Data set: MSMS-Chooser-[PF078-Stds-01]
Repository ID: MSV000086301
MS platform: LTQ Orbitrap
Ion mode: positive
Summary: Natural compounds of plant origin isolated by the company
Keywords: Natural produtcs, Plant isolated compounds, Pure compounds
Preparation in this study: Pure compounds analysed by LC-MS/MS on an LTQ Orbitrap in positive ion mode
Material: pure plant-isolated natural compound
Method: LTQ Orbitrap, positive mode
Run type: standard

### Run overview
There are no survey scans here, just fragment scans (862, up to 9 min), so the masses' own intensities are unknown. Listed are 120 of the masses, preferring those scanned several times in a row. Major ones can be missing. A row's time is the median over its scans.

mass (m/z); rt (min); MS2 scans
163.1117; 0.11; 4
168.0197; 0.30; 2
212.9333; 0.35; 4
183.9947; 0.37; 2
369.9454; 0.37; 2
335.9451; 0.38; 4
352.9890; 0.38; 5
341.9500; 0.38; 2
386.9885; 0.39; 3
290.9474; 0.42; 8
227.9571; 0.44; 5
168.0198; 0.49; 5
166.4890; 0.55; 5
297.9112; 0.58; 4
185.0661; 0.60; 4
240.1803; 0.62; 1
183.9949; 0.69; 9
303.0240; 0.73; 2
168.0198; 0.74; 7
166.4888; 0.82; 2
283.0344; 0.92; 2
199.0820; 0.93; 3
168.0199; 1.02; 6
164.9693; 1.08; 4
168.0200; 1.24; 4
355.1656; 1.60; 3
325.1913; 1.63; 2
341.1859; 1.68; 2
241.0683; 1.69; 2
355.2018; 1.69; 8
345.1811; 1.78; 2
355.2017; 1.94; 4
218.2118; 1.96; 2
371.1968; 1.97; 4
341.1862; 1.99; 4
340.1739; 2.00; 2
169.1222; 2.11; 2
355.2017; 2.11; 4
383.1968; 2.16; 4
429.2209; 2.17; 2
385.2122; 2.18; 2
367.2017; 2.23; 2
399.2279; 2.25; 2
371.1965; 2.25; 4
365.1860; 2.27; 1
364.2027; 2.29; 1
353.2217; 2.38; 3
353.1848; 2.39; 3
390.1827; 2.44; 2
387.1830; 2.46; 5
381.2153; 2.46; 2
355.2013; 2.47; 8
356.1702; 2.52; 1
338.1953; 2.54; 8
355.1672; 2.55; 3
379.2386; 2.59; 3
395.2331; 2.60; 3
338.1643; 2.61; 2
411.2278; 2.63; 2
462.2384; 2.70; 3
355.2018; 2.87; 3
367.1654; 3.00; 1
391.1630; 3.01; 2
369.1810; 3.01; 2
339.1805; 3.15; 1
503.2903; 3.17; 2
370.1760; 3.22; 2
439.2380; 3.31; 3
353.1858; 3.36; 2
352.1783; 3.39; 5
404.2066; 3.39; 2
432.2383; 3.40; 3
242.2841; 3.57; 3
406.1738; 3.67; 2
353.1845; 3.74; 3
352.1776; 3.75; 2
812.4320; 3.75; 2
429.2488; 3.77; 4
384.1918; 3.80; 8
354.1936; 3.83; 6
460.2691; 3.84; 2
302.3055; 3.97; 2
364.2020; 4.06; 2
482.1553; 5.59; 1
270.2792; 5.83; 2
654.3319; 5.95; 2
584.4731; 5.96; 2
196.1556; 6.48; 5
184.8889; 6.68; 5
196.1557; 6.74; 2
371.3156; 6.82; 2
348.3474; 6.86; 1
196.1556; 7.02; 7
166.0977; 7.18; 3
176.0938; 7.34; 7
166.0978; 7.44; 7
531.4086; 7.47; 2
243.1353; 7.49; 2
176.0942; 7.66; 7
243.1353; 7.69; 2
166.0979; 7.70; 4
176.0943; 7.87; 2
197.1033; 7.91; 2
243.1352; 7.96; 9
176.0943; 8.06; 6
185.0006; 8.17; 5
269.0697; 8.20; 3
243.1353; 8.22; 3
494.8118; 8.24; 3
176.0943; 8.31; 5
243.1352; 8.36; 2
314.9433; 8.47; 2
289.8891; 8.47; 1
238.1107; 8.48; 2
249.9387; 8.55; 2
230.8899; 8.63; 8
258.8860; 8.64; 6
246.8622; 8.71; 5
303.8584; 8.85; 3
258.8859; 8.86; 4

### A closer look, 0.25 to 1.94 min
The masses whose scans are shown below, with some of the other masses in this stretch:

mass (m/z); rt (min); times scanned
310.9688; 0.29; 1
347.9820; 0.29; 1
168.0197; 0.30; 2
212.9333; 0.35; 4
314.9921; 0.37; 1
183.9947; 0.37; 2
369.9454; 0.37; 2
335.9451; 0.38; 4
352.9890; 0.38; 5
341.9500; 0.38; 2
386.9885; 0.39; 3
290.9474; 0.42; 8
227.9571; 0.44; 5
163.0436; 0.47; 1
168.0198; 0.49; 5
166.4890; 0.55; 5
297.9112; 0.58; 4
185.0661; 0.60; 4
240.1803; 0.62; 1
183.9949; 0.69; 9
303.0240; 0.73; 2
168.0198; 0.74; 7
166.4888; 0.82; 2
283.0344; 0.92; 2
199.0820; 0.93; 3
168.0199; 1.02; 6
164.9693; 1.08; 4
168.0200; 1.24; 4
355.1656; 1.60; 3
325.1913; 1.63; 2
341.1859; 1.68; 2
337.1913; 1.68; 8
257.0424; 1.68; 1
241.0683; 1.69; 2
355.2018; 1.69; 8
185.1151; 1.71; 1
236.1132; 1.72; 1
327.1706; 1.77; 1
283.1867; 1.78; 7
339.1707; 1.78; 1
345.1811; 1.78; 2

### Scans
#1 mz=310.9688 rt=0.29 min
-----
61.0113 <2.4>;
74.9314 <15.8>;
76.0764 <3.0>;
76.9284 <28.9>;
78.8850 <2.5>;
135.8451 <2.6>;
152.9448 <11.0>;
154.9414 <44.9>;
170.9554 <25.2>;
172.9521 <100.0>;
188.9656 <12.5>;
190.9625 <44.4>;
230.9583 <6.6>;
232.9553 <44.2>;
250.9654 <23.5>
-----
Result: Likely inorganic or metal-containing ion. Confidence 0.80.

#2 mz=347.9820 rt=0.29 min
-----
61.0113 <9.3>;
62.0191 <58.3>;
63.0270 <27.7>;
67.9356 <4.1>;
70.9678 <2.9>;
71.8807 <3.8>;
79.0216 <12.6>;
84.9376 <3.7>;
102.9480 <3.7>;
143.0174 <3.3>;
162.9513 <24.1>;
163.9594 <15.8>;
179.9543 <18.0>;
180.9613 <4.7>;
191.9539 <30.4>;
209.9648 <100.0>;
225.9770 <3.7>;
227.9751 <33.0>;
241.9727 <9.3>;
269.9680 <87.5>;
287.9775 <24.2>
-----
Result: Likely inorganic or metal-containing ion. Confidence 0.80.

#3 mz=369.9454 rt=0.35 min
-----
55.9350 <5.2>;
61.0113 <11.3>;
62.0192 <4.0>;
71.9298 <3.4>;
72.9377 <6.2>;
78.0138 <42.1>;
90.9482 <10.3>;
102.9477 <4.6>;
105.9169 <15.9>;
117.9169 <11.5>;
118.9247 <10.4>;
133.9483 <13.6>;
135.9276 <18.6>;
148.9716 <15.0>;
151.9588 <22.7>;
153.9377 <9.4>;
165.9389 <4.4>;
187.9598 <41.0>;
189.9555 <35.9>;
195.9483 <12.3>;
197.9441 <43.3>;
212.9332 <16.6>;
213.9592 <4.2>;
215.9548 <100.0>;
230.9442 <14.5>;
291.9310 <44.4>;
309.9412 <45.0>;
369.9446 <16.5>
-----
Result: Likely inorganic or metal-containing ion. Confidence 0.80.

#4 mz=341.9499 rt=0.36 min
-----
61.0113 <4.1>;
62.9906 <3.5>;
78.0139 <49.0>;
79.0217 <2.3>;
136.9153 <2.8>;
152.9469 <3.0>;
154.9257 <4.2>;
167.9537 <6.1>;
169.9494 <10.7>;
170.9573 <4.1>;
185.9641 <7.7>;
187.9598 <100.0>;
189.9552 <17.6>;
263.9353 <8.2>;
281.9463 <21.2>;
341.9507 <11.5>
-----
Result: Likely inorganic or metal-containing ion. Confidence 0.80.

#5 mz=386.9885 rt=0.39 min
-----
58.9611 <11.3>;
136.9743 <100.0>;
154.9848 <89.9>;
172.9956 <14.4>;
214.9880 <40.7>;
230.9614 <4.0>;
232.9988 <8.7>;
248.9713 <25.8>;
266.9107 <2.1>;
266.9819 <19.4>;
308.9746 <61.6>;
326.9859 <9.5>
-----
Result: Likely inorganic or metal-containing ion. Confidence 0.80.

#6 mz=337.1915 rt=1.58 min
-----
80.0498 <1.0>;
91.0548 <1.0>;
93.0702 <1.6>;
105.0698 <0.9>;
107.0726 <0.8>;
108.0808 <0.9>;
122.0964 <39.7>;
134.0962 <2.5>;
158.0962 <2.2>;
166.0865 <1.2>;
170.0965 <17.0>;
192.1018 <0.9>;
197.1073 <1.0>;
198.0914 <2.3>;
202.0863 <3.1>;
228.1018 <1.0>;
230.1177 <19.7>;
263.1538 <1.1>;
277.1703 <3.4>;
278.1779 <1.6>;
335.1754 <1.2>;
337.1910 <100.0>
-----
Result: Ion formula probably C21H25N2O2+. Confidence 0.51.
Fragment ions: 337.1910 = C21H25N2O2+ (precursor); 277.1703 = C19H21N2+; 230.1177 = C14H16NO2+; 202.0863 = C12H12NO2+; 198.0914 = C13H12NO+; 170.0965 = C12H12N+; 158.0962 = C11H12N+; 134.0962 = C9H12N+; 122.0964 = C8H12N+; 93.0702 = C7H9+

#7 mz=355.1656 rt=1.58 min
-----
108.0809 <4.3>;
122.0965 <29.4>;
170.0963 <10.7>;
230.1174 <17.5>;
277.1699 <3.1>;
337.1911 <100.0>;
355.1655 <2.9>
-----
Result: Small ions: 170.0963 C12H12N+, 122.0965 C8H12N+.

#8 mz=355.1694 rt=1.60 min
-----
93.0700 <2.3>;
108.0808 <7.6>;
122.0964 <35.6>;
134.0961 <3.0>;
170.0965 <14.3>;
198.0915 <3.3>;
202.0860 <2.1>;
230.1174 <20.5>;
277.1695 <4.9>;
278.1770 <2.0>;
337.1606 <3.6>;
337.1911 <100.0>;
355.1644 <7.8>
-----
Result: Small ions: 170.0965 C12H12N+, 122.0964 C8H12N+, 108.0808 C7H10N+.

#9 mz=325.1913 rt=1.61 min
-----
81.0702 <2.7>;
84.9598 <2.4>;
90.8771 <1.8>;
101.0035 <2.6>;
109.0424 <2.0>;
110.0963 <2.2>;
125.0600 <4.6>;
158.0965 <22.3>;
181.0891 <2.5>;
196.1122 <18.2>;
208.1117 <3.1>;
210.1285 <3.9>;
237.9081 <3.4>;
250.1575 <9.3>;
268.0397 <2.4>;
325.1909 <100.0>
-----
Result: Composition C20H25N2O2+; not identified further. Confidence 0.99.
Fragment ions: 325.1909 = C20H25N2O2+ (precursor); 250.1575 = C18H20N+; 210.1285 = C15H16N+; 208.1117 = C15H14N+; 196.1122 = C14H14N+; 181.0891 = C13H11N+•; 158.0965 = C11H12N+; 125.0600 = C7H9O2+; 110.0963 = C7H12N+; 81.0702 = C6H9+

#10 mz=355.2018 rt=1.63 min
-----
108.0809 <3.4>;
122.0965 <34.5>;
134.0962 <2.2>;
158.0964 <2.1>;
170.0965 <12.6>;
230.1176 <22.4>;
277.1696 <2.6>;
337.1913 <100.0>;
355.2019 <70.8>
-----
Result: Composition C21H27N2O3+; not identified further. Confidence 1.00.
Fragment ions: 355.2019 = C21H27N2O3+ (precursor); 337.1913 = C21H25N2O2+; 230.1176 = C14H16NO2+; 170.0965 = C12H12N+; 122.0965 = C8H12N+

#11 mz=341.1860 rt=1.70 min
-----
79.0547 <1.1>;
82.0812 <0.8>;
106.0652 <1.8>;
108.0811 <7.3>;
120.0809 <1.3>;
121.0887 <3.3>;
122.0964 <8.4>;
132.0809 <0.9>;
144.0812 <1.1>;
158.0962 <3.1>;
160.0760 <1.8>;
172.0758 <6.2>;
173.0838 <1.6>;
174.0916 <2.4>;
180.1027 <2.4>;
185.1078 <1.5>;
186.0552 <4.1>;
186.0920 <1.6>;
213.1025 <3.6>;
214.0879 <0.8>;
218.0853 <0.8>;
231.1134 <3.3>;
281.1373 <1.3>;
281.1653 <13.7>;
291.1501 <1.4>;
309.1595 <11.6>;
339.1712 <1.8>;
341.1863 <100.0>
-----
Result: Ion C20H25N2O3+, likely [M+H]+ of C20H24N2O3; structure open. Confidence 0.88.
Fragment ions: 341.1863 = C20H25N2O3+ (precursor); 309.1595 = C19H21N2O2+; 291.1501 = C19H19N2O+; 281.1653 = C18H21N2O+; 231.1134 = C13H15N2O2+; 213.1025 = C13H13N2O+; 186.0920 = C12H12NO+; 186.0552 = C11H8NO2+; 185.1078 = C12H13N2+; 180.1027 = C10H14NO2+; 174.0916 = C11H12NO+; 173.0838 = C11H11NO+•; 172.0758 = C11H10NO+; 160.0760 = C10H10NO+; 158.0962 = C11H12N+; 144.0812 = C10H10N+; 132.0809 = C9H10N+; 122.0964 = C8H12N+; 121.0887 = C8H11N+•; 120.0809 = C8H10N+; 108.0811 = C7H10N+; 106.0652 = C7H8N+; 79.0547 = C6H7+

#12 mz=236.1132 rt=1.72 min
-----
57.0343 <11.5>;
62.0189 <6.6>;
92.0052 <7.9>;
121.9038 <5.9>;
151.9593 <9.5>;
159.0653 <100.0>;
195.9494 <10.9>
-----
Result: Tentatively triacetin, CC(=O)OCC(COC(C)=O)OC(C)=O (C9H14O6, [M+NH4]+). Confidence 0.56.
Ranked candidates for C9H14O6 [M+NH4]+: 0.56 triacetin, CC(=O)OCC(COC(C)=O)OC(C)=O; 0.44 not listed
Fragment ions: 159.0653 = C7H11O4+; 57.0343 = C3H5O+

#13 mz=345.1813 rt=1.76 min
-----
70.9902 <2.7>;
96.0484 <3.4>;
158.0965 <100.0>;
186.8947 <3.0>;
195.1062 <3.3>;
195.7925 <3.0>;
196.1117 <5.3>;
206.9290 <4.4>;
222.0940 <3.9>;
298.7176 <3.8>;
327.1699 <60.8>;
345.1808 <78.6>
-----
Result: Ion C19H25N2O4+, likely [M+H]+ of C19H24N2O4; structure open. Confidence 0.79.
Fragment ions: 345.1808 = C19H25N2O4+ (precursor); 327.1699 = C19H23N2O3+; 196.1117 = C14H14N+; 158.0965 = C11H12N+

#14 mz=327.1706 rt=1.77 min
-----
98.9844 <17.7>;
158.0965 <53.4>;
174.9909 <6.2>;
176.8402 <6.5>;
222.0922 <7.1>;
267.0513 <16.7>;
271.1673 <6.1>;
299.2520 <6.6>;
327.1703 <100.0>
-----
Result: Ion formula probably C19H23N2O3+. Confidence 0.73.
Ranked candidates for C19H22N2O3 [M+H]+: 0.16 Cc1[nH]c2ccccc2c1CCNC(=O)C1CC=CCC1C(=O)O; 0.84 not listed
Fragment ions: 327.1703 = C19H23N2O3+ (precursor); 222.0922 = C15H12NO+; 158.0965 = C11H12N+

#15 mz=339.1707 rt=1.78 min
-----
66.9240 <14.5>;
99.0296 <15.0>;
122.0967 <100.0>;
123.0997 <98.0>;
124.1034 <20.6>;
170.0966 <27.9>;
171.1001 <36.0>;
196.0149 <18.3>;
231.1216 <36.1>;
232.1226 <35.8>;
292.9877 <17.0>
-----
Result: Ion formula probably C20H23N2O3+.

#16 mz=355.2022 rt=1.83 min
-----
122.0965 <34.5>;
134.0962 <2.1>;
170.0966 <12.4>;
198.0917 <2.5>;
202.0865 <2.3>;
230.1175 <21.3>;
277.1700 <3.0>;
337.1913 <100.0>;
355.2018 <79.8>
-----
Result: Composition C21H27N2O3+; not identified further. Confidence 1.00.
Fragment ions: 355.2018 = C21H27N2O3+ (precursor); 337.1913 = C21H25N2O2+; 230.1175 = C14H16NO2+; 170.0966 = C12H12N+; 122.0965 = C8H12N+

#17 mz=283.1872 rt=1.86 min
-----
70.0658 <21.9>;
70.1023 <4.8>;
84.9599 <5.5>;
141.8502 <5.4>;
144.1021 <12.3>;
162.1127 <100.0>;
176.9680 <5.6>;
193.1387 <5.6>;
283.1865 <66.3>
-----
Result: [M+H]+ of C11H26N2O6, probably Bis-tris propane, OCC(CO)(CO)NCCCNC(CO)(CO)CO. Confidence 0.72. Class: Organonitrogen compounds.
Ranked candidates for C11H26N2O6 [M+H]+: 0.72 Bis-tris propane, OCC(CO)(CO)NCCCNC(CO)(CO)CO; 0.28 not listed
Fragment ions: 283.1865 = C11H27N2O6+ (precursor); 162.1127 = C7H16NO3+; 144.1021 = C7H14NO2+; 70.0658 = C4H8N+

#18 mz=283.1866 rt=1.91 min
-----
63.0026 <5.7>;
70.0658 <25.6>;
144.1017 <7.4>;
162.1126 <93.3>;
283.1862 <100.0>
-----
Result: [M+H]+ of C11H26N2O6, probably Bis-tris propane, OCC(CO)(CO)NCCCNC(CO)(CO)CO. Confidence 0.73. Class: Organonitrogen compounds.
Ranked candidates for C11H26N2O6 [M+H]+: 0.73 Bis-tris propane, OCC(CO)(CO)NCCCNC(CO)(CO)CO; 0.27 not listed
Fragment ions: 283.1862 = C11H27N2O6+ (precursor); 162.1126 = C7H16NO3+; 144.1017 = C7H14NO2+; 70.0658 = C4H8N+

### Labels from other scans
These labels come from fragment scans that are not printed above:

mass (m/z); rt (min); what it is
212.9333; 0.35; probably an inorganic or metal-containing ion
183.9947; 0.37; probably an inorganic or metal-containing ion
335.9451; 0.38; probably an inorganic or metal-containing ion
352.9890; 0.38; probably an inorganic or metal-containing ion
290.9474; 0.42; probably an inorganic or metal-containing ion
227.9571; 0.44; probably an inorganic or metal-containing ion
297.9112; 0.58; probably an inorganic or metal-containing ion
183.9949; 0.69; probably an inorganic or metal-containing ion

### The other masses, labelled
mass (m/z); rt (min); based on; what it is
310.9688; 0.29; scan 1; probably an inorganic or metal-containing ion
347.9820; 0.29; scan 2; probably an inorganic or metal-containing ion
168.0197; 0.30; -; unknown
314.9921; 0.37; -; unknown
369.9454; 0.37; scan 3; probably an inorganic or metal-containing ion
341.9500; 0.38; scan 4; probably an inorganic or metal-containing ion
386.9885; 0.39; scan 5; probably an inorganic or metal-containing ion
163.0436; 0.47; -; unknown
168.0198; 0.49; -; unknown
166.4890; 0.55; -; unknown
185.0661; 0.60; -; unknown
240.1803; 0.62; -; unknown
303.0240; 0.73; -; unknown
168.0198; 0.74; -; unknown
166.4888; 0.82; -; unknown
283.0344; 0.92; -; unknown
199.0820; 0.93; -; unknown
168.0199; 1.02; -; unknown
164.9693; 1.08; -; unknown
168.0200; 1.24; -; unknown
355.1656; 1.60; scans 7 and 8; unknown
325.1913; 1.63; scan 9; C20H25N2O2+
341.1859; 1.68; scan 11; probably C20H24N2O3 [M+H]+
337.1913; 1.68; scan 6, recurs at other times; tentatively C21H25N2O2+ (perhaps background, or a peak's tail)
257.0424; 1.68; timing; probably [M+K]+ of the molecule that gives 236.1132 (tentatively triacetin)
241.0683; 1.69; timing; probably [M+Na]+ of the molecule that gives 236.1132 (tentatively triacetin)
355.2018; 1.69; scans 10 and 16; C21H27N2O3+
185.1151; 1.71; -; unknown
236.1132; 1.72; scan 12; tentatively triacetin, C9H14O6 [M+NH4]+
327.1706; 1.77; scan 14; tentatively C19H23N2O3+
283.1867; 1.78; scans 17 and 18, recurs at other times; likely Bis-tris propane, C11H26N2O6 [M+H]+, usually a lab contaminant (perhaps background, or a peak's tail)
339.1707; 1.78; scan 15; tentatively C20H23N2O3+
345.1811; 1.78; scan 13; probably C19H24N2O4 [M+H]+

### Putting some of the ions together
- At 1.72 min, 3 masses probably come from one molecule, tentatively triacetin (C9H14O6): 236.1132 [M+NH4]+, 241.0683 [M+Na]+ and 257.0424 [M+K]+.